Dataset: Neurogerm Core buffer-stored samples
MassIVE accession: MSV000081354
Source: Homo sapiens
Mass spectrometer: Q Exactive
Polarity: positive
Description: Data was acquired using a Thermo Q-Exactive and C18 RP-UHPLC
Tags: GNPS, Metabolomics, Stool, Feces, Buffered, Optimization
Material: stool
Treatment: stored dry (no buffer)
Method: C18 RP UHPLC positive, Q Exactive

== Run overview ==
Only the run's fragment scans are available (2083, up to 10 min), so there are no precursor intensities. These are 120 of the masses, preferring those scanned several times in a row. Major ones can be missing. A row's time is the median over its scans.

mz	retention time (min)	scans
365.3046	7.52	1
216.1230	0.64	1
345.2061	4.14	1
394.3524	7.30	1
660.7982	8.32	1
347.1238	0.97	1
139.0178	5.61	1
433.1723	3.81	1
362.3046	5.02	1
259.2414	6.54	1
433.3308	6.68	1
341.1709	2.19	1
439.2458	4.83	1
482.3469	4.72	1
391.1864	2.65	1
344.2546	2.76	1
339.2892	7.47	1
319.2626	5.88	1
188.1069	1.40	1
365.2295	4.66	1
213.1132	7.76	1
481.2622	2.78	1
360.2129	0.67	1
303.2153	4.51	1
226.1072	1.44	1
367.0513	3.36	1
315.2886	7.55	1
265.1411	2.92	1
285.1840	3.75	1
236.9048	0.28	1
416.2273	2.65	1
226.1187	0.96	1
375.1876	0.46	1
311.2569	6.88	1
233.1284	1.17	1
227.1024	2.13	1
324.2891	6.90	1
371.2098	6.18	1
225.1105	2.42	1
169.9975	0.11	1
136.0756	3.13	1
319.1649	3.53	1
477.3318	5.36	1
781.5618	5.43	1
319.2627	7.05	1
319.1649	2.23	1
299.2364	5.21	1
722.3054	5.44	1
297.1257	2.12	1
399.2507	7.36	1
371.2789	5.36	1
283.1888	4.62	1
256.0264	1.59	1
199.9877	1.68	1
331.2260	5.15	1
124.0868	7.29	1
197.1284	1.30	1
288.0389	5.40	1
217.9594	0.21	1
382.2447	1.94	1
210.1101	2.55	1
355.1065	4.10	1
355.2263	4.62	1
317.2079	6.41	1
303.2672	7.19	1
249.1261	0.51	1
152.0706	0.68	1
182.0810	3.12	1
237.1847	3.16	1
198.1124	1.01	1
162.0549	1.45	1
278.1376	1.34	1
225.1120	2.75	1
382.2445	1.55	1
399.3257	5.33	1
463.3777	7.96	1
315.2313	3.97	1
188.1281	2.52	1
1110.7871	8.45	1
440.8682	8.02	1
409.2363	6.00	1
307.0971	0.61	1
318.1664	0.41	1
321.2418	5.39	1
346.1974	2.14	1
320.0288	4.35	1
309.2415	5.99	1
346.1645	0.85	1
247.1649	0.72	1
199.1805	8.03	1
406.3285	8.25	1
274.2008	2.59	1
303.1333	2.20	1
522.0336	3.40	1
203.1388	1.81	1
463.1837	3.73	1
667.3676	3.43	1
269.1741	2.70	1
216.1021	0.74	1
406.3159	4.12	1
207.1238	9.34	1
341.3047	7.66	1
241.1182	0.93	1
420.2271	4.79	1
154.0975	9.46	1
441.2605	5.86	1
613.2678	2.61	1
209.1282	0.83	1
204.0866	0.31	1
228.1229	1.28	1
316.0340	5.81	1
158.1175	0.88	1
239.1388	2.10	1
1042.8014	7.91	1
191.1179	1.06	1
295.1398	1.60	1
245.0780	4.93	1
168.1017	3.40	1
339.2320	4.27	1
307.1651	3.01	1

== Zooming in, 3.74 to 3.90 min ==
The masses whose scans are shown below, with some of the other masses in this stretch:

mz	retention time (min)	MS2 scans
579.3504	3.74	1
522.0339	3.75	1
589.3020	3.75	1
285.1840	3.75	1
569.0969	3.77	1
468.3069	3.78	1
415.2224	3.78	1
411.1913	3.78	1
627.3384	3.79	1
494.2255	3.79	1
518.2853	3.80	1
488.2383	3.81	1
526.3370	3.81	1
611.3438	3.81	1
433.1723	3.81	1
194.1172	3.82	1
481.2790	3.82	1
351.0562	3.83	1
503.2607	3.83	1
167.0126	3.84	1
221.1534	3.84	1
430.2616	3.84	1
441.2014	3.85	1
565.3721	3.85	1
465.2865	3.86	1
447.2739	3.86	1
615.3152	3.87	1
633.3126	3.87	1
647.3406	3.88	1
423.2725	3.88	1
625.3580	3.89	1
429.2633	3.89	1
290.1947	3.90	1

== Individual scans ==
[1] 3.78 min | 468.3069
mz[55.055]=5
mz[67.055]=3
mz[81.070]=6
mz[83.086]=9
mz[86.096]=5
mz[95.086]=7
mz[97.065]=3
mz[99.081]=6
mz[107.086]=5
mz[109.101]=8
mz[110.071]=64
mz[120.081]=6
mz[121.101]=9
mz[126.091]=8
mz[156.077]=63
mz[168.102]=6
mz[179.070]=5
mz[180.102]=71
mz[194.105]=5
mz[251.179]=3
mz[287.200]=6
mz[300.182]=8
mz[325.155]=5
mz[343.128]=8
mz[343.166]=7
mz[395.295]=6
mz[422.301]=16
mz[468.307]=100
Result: Best ion formula, uncertain: C24H42N3O6+.
Annotated peaks:
468.307: C24H42N3O6+ precursor
422.301: C23H40N3O4+
287.200: C19H27O2+
251.179: C19H23+
180.102: C10H14NO2+
179.070: C10H11O3+
168.102: C9H14NO2+
156.077: C6H10N3O2+
126.091: C7H12NO+
121.101: C9H13+
120.081: C8H10N+
110.071: C5H8N3+
109.101: C8H13+
107.086: C8H11+
99.081: C6H11O+
97.065: C6H9O+
95.086: C7H11+
86.096: C5H12N+
83.086: C6H11+
81.070: C6H9+
67.055: C5H7+
55.055: C4H7+

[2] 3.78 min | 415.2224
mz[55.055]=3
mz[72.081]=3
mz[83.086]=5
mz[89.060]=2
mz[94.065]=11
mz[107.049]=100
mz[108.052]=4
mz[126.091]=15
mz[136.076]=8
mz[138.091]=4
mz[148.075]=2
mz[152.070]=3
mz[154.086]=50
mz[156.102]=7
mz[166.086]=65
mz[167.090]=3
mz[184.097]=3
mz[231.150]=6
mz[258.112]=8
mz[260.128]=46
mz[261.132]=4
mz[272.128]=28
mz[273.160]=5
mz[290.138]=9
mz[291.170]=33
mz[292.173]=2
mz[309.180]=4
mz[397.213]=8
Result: C23H31N2O5+; most likely C23H30N2O5 as [M+H]+. No structure assigned.
Annotated peaks:
397.213: C23H29N2O4+
309.180: C16H25N2O4+
291.170: C16H23N2O3+
290.138: C16H20NO4+
273.160: C16H21N2O2+
272.128: C16H18NO3+
260.128: C15H18NO3+
258.112: C15H16NO3+
231.150: C14H19N2O+
166.086: C9H12NO2+
156.102: C8H14NO2+
154.086: C8H12NO2+
136.076: C8H10NO+
126.091: C7H12NO+
107.049: C7H7O+
94.065: C6H8N+
83.086: C6H11+

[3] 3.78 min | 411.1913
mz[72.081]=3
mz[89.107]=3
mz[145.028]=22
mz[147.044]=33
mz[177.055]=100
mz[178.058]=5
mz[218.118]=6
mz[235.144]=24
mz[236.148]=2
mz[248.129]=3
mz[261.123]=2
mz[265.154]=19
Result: Likely COc1cc(C=CC(=O)NCCCCNC(=O)C=Cc2ccc(O)cc2)ccc1O (C23H26N2O5, [M+H]+). Class: Cinnamic acids and derivatives.
Annotated peaks:
265.154: C14H21N2O3+
235.144: C13H19N2O2+ (*NCCCCNC(=O)C=Cc1ccc(O)cc1)
218.118: C13H16NO2+ (*CCCCNC(=O)C=Cc1ccc(O)cc1)
177.055: C10H9O3+ feruloyl acylium
147.044: C9H7O2+ coumaroyl acylium
145.028: C9H5O2+
Candidates for C23H26N2O5 [M+H]+, with the chance of each:
COc1cc(C=CC(=O)NCCCCNC(=O)C=Cc2ccc(O)cc2)ccc1O: 0.73
Coumaroyl feruloylputrescine, COc1cc(C=CC(=O)N(CCCCN)C(=O)C=Cc2ccc(O)cc2)ccc1O: 0.04
something else: 0.23

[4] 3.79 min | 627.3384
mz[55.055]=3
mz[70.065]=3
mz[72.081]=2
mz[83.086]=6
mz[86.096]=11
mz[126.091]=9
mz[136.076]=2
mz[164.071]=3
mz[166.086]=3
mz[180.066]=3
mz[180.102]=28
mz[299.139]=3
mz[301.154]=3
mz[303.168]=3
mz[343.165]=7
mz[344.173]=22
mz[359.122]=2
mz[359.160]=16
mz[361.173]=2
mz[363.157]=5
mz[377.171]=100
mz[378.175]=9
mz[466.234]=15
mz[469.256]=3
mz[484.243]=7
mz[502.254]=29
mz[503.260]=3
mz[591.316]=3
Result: C33H47N4O8+; most likely C33H46N4O8 as [M+H]+. No structure assigned. Class: Tetrapyrroles and derivatives.
Annotated peaks:
502.254: C26H36N3O7+
484.243: C26H34N3O6+
466.234: C26H32N3O5+
377.171: C19H25N2O6+
363.157: C18H23N2O6+
359.160: C19H23N2O5+
344.173: C19H24N2O4+•
343.165: C19H23N2O4+
180.102: C10H14NO2+
126.091: C7H12NO+
86.096: C5H12N+
83.086: C6H11+

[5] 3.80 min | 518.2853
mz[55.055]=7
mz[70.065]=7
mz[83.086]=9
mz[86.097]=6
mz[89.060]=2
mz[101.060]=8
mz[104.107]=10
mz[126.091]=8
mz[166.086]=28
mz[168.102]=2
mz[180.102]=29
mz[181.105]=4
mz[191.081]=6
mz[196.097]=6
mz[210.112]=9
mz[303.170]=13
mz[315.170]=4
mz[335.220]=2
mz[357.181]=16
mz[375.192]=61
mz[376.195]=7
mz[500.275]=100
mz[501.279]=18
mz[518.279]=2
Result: Neutral losses: H2O to 500.275. Tentative formulas, best first: C27H40N3O7+ 0.83. The first would be C27H39N3O7 as [M+H]+. Under C27H40N3O7+: fragment formulas: 500.275 C27H38N3O6+, 375.192 C20H27N2O5+, 357.181 C20H25N2O4+, 315.170 C18H23N2O3+, 303.170 C17H23N2O3+, 210.112 C11H16NO3+, 196.097 C10H14NO3+, 191.081 C10H11N2O2+, 180.102 C10H14NO2+, 166.086 C9H12NO2+, 126.091 C7H12NO+, 104.107 C5H14NO+, 101.060 C5H9O2+, 86.097 C5H12N+, 83.086 C6H11+, 70.065 C4H8N+, 55.055 C4H7+. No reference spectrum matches.

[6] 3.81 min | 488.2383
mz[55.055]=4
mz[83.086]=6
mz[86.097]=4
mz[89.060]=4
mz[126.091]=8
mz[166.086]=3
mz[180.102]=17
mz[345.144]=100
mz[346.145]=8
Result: Best ion formula, uncertain: C25H34N3O7+.
Annotated peaks:
345.144: C18H21N2O5+
180.102: C10H14NO2+
126.091: C7H12NO+
86.097: C5H12N+
83.086: C6H11+

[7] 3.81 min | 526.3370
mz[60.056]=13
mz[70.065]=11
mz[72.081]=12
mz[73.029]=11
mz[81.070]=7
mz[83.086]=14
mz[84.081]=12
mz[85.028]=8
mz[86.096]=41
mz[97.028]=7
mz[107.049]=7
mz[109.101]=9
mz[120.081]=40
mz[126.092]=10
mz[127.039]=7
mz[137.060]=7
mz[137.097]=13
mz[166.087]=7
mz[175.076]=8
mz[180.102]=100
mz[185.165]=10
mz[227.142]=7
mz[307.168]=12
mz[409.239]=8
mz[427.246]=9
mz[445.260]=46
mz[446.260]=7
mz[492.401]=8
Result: Small ions: 166.087 C9H12NO2+, 137.097 C9H13O+, 126.092 C7H12NO+, 120.081 C8H10N+, 109.101 C8H13+, 107.049 C7H7O+, 97.028 C5H5O2+, 86.096 C5H12N+, 85.028 C4H5O2+, 84.081 C5H10N+, 83.086 C6H11+, 81.070 C6H9+, 73.029 C3H5O2+, 72.081 C4H10N+, 70.065 C4H8N+. Commonly read as 120.081 (phenylalanine immonium), 86.096 (leucine or isoleucine immonium), though other structures fit. No confident formula. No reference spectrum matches.

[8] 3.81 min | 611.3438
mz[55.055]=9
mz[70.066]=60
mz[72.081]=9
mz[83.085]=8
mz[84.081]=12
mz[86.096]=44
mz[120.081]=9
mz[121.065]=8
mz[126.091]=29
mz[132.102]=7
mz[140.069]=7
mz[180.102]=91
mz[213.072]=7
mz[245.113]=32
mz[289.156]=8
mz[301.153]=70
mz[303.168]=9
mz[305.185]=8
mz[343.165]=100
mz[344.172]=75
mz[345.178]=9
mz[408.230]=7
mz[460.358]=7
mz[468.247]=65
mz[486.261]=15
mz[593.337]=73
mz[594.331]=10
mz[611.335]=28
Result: Best ion formula, uncertain: C33H47N4O7+.
Annotated peaks:
486.261: C26H36N3O6+
468.247: C26H34N3O5+
460.358: C32H46NO+
344.172: C16H26NO7+
343.165: C19H23N2O4+
305.185: C17H25N2O3+
301.153: C14H23NO6+•
289.156: C16H21N2O3+
245.113: C10H17N2O5+
213.072: C5H13N2O7+
180.102: C10H14NO2+
132.102: C6H14NO2+
126.091: C7H12NO+
121.065: C8H9O+
120.081: C8H10N+
86.096: C5H12N+
84.081: C5H10N+
83.085: C6H11+
72.081: C4H10N+
70.066: C4H8N+
55.055: C4H7+

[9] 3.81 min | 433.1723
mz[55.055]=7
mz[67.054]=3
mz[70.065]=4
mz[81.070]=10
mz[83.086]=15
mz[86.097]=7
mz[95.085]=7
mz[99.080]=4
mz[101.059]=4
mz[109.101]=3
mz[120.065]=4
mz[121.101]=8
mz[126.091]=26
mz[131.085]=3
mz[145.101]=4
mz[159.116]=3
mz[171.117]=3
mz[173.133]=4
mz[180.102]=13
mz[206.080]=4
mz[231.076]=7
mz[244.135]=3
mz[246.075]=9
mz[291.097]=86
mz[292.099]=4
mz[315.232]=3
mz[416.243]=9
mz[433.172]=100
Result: Elutes with scan 3, and together they fit one molecule, C23H26N2O5, as [M+H]+ there and [M+Na]+ here. [M+Na]+ of C23H26N2O5; best candidate, uncertain: COc1cc(C=CC(=O)NCCCCNC(=O)C=Cc2ccc(O)cc2)ccc1O. Class: Cinnamic acids and derivatives. Another ion of the same compound would help confirm this.
Annotated peaks:
433.172: C23H26N2NaO5+ precursor
291.097: C14H15N2O5+
246.075: C11H13NNaO4+
231.076: C12H11N2O3+
206.080: C11H12NO3+
180.102: C10H14NO2+
173.133: C13H17+
145.101: C11H13+
126.091: C7H12NO+
121.101: C9H13+
120.065: C4H10NO3+
101.059: C5H9O2+
99.080: C6H11O+
95.085: C7H11+
86.097: C5H12N+
83.086: C6H11+
81.070: C6H9+
70.065: C4H8N+
55.055: C4H7+

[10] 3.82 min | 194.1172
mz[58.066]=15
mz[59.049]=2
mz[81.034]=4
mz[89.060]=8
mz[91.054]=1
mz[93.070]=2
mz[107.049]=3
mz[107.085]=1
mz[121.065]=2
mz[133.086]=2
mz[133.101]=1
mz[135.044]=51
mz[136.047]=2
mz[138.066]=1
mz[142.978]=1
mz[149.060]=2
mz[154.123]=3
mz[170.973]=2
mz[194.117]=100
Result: The ion is C11H16NO2+.
Annotated peaks:
194.117: C11H16NO2+ precursor
149.060: C9H9O2+
135.044: C8H7O2+
121.065: C8H9O+
107.049: C7H7O+
93.070: C7H9+
81.034: C5H5O+
59.049: C3H7O+
58.066: C3H8N+
Candidates for C11H16NO2 [M]+, with the chance of each:
(4-carboxyphenyl)methyl-trimethylazanium, C[N+](C)(C)Cc1ccc(C(=O)O)cc1: 0.15
something else: 0.85

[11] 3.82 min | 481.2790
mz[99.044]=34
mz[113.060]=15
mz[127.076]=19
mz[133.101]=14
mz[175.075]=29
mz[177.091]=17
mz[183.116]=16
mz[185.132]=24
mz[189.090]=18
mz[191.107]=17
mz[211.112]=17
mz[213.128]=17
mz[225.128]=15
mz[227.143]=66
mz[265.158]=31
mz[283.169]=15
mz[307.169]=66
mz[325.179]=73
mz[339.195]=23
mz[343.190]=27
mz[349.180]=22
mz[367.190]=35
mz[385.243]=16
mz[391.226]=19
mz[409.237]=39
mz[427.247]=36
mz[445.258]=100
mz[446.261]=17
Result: Best ion formula, uncertain: C26H41O8+. Another ion of the same compound would help confirm this.
Annotated peaks:
445.258: C26H37O6+
427.247: C26H35O5+
409.237: C26H33O4+
391.226: C26H31O3+
367.190: C23H27O4+
349.180: C23H25O3+
227.143: C16H19O+
225.128: C16H17O+
213.128: C15H17O+
211.112: C15H15O+
191.107: C12H15O2+
189.090: C12H13O2+
185.132: C14H17+
183.116: C14H15+
177.091: C11H13O2+
175.075: C11H11O2+
133.101: C10H13+
127.076: C7H11O2+
113.060: C6H9O2+
99.044: C5H7O2+

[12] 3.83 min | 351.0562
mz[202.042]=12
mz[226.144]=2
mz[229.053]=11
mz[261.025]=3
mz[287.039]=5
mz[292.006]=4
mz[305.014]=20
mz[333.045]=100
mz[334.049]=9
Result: Neutral losses: H2O to 333.045, C2H6O to 305.014. Tentative formulas, best first: C16H16ClN2O3S+ 0.50. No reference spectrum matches.

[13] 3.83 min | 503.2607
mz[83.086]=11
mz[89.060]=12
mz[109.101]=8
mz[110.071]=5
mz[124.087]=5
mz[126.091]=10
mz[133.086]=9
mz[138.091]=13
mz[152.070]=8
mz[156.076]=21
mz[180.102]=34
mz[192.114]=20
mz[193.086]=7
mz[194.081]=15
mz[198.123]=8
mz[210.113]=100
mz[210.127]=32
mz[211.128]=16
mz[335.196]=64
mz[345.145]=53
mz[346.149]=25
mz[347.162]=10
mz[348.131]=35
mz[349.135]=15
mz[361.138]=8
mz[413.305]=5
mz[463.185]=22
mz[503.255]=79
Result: Small ions: 156.076 C6H10N3O2+, 138.091 C8H12NO+, 133.086 C6H13O3+, 126.091 C7H12NO+, 109.101 C8H13+, 89.060 C4H9O2+, 83.086 C6H11+. No confident formula. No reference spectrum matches.

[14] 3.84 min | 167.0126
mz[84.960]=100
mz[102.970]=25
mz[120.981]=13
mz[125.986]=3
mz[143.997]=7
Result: Reads as inorganic or metal-containing ion.

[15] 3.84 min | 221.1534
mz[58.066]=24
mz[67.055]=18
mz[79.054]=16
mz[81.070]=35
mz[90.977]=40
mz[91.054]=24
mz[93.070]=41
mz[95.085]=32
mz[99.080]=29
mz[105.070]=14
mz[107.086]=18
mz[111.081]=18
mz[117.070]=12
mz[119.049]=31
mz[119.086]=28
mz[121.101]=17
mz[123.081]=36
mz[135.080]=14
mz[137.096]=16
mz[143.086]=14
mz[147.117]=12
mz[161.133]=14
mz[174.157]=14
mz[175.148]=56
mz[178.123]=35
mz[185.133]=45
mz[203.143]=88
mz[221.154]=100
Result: The ion is C14H21O2+.
Annotated peaks:
221.154: C14H21O2+ precursor
203.143: C14H19O+
185.133: C14H17+
175.148: C13H19+
161.133: C12H17+
147.117: C11H15+
143.086: C11H11+
137.096: C9H13O+
135.080: C9H11O+
123.081: C8H11O+
121.101: C9H13+
119.086: C9H11+
119.049: C8H7O+
117.070: C9H9+
111.081: C7H11O+
107.086: C8H11+
105.070: C8H9+
99.080: C6H11O+
95.085: C7H11+
93.070: C7H9+
91.054: C7H7+
81.070: C6H9+
79.054: C6H7+
67.055: C5H7+

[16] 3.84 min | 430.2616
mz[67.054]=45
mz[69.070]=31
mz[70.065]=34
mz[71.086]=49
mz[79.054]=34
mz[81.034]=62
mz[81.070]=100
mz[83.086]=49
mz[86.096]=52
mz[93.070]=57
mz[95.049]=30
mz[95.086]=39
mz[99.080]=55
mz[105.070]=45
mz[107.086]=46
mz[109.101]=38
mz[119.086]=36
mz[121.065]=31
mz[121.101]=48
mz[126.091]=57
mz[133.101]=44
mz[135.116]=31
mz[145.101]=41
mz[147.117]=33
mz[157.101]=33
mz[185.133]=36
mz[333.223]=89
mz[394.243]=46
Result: Tentative formulas, best first: C22H40NO5S+ 0.89. Under C22H40NO5S+: fragment formulas: 394.243 C22H36NO3S+, 333.223 C21H33OS+, 185.133 C14H17+, 157.101 C12H13+, 147.117 C11H15+, 145.101 C11H13+, 135.116 C10H15+, 133.101 C10H13+, 126.091 C7H12NO+, 121.101 C9H13+, 121.065 C8H9O+, 119.086 C9H11+, 109.101 C8H13+, 107.086 C8H11+, 105.070 C8H9+, 99.080 C6H11O+, 95.086 C7H11+, 95.049 C6H7O+, 93.070 C7H9+, 86.096 C5H12N+, 83.086 C6H11+, 81.070 C6H9+, 81.034 C5H5O+, 79.054 C6H7+, 71.086 C5H11+, 70.065 C4H8N+, 69.070 C5H9+, 67.054 C5H7+. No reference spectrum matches.

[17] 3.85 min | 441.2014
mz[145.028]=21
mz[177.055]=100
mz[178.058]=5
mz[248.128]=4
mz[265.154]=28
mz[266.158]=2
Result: [M+H]+ of Diferuloyl putrescine (C24H28N2O6); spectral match. C(CCNC(=O)C=Cc1ccc(O)c(OC)c1)CNC(=O)C=Cc1ccc(O)c(OC)c1. Compound class: Benzenoids / Phenols.
Annotated peaks:
265.154: C14H21N2O3+ (*NCCCCNC(=O)C=Cc1ccc(O)c(OC)c1)
248.128: C14H18NO3+ (*CCCCNC(=O)C=Cc1ccc(O)c(OC)c1)
177.055: C10H9O3+ feruloyl acylium
145.028: C9H5O2+

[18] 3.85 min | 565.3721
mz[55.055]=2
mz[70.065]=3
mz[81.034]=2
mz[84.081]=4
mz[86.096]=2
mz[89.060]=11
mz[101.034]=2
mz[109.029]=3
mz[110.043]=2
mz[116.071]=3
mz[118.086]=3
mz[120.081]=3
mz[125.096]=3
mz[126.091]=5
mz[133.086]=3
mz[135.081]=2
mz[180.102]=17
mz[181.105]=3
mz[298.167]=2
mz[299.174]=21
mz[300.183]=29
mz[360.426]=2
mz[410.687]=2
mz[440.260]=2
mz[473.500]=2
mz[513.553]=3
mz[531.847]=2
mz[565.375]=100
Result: Small ions: 135.081 C9H11O+, 133.086 C6H13O3+, 126.091 C7H12NO+, 125.096 C8H13O+, 120.081 C8H10N+, 118.086 C5H12NO2+, 116.071 C5H10NO2+, 109.029 C6H5O2+, 89.060 C4H9O2+, 86.096 C5H12N+, 84.081 C5H10N+, 81.034 C5H5O+, 70.065 C4H8N+, 55.055 C4H7+. Commonly read as 89.060 (polyethylene glycol unit), 84.081 (lysine or pipecolate immonium), though other structures fit. No confident formula. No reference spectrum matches.

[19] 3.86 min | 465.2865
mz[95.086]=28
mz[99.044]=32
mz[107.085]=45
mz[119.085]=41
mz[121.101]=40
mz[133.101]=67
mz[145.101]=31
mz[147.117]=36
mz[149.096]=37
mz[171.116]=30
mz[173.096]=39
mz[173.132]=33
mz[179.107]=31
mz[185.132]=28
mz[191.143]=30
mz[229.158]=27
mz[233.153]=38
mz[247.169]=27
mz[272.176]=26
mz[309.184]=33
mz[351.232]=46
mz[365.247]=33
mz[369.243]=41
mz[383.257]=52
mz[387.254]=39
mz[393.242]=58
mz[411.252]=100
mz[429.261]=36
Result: C26H41O7+; most likely C26H40O7 as [M+H]+. No structure assigned.
Annotated peaks:
411.252: C26H35O4+
393.242: C26H33O3+
387.254: C24H35O4+
383.257: C25H35O3+
369.243: C24H33O3+
365.247: C25H33O2+
351.232: C24H31O2+
247.169: C16H23O2+
233.153: C15H21O2+
229.158: C16H21O+
191.143: C13H19O+
185.132: C14H17+
179.107: C11H15O2+
173.132: C13H17+
173.096: C12H13O+
171.116: C13H15+
149.096: C10H13O+
147.117: C11H15+
145.101: C11H13+
133.101: C10H13+
121.101: C9H13+
119.085: C9H11+
107.085: C8H11+
99.044: C5H7O2+
95.086: C7H11+

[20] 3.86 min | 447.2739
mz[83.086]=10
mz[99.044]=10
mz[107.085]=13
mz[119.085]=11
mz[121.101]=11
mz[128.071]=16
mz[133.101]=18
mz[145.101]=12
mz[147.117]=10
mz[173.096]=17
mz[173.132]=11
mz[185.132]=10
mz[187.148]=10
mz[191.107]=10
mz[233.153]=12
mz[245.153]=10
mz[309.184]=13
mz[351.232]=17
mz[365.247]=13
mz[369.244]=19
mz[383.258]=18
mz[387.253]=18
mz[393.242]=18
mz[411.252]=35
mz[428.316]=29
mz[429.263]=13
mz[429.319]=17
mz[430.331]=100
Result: The ion is C26H39O6+.
Annotated peaks:
429.263: C26H37O5+
411.252: C26H35O4+
393.242: C26H33O3+
387.253: C24H35O4+
383.258: C25H35O3+
369.244: C24H33O3+
365.247: C25H33O2+
351.232: C24H31O2+
245.153: C16H21O2+
233.153: C15H21O2+
191.107: C12H15O2+
187.148: C14H19+
185.132: C14H17+
173.132: C13H17+
173.096: C12H13O+
147.117: C11H15+
145.101: C11H13+
133.101: C10H13+
121.101: C9H13+
119.085: C9H11+
107.085: C8H11+
99.044: C5H7O2+
83.086: C6H11+

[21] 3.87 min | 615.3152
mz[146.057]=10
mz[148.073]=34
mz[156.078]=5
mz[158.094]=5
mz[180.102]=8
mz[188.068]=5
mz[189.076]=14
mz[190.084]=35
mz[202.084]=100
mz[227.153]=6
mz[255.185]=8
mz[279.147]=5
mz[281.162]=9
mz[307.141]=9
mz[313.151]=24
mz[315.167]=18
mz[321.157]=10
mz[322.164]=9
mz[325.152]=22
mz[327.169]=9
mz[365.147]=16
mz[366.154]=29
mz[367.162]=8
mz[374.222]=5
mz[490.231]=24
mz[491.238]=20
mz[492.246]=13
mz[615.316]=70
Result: [M+Na]+ of C33H44N4O6; best candidate, uncertain: Urobilinogen, CCC1=C(C)C(Cc2[nH]c(Cc3[nH]c(CC4NC(=O)C(C)=C4CC)c(C)c3CCC(=O)O)c(CCC(=O)O)c2C)NC1=O. Class: Tetrapyrroles and derivatives.
Annotated peaks:
615.316: C33H44N4NaO6+ precursor
492.246: C26H35N3NaO5+
327.169: C17H24N2NaO3+
321.157: C18H22N2NaO2+
279.147: C16H20N2NaO+
255.185: C17H23N2+
202.084: C10H13NNaO2+
190.084: C9H13NNaO2+
188.068: C9H11NNaO2+
180.102: C10H14NO2+
158.094: C9H13NNa+
156.078: C9H11NNa+
148.073: C7H11NNaO+
146.057: C7H9NNaO+
Candidates for C33H44N4O6 [M+Na]+, with the chance of each:
Urobilinogen, CCC1=C(C)C(Cc2[nH]c(Cc3[nH]c(CC4NC(=O)C(C)=C4CC)c(C)c3CCC(=O)O)c(CCC(=O)O)c2C)NC1=O: 0.64
CCC1=C(C)C(Cc2[nH]c(Cc3[nH]c(CC4NC(=O)C(CC)=C4C)c(C)c3CCC(=O)O)c(CCC(=O)O)c2C)NC1=O: 0.04
something else: 0.32

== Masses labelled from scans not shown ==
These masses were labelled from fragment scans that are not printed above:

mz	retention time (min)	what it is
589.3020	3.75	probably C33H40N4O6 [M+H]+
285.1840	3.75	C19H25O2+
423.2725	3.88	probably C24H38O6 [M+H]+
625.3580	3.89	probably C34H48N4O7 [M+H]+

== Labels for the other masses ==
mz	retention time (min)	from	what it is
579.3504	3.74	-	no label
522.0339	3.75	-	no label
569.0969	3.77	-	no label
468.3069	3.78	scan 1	tentatively C24H42N3O6+
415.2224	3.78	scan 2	probably C23H30N2O5 [M+H]+
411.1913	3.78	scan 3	likely COc1cc(C=CC(=O)NCCCCNC(=O)C=Cc2ccc(O)cc2)ccc1O, C23H26N2O5 [M+H]+
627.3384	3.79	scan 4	probably C33H46N4O8 [M+H]+
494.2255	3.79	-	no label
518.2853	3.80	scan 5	no label
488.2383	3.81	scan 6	tentatively C25H34N3O7+
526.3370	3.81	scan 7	no label
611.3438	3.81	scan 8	tentatively C33H47N4O7+
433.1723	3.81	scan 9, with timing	probably [M+Na]+ of the molecule that gives 411.1913 (C23H26N2O5)
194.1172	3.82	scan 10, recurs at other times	C11H16NO2+ (perhaps background, or a peak's tail)
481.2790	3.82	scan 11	tentatively C26H41O8+
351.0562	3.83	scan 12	no label
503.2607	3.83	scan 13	no label
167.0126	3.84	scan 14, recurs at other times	probably an inorganic or metal-containing ion (perhaps background, or a peak's tail)
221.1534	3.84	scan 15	C14H21O2+
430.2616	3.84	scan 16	no label
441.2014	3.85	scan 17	putatively Diferuloyl putrescine, C24H28N2O6 [M+H]+
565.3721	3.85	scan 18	no label
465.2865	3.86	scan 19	probably C26H40O7 [M+H]+
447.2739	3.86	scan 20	C26H39O6+
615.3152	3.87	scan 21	tentatively Urobilinogen, C33H44N4O6 [M+Na]+
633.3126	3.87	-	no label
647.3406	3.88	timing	probably [M+Na]+ of the molecule that gives 625.3580 (C34H48N4O7)
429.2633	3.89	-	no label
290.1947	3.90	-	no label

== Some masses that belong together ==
- At 3.78 min, 2 masses probably come from one molecule, likely COc1cc(C=CC(=O)NCCCCNC(=O)C=Cc2ccc(O)cc2)ccc1O (C23H26N2O5): 411.1913 [M+H]+ and 433.1723 [M+Na]+.
- At 3.89 min, 2 masses probably come from one molecule, C34H48N4O7: 625.3580 [M+H]+ and 647.3406 [M+Na]+.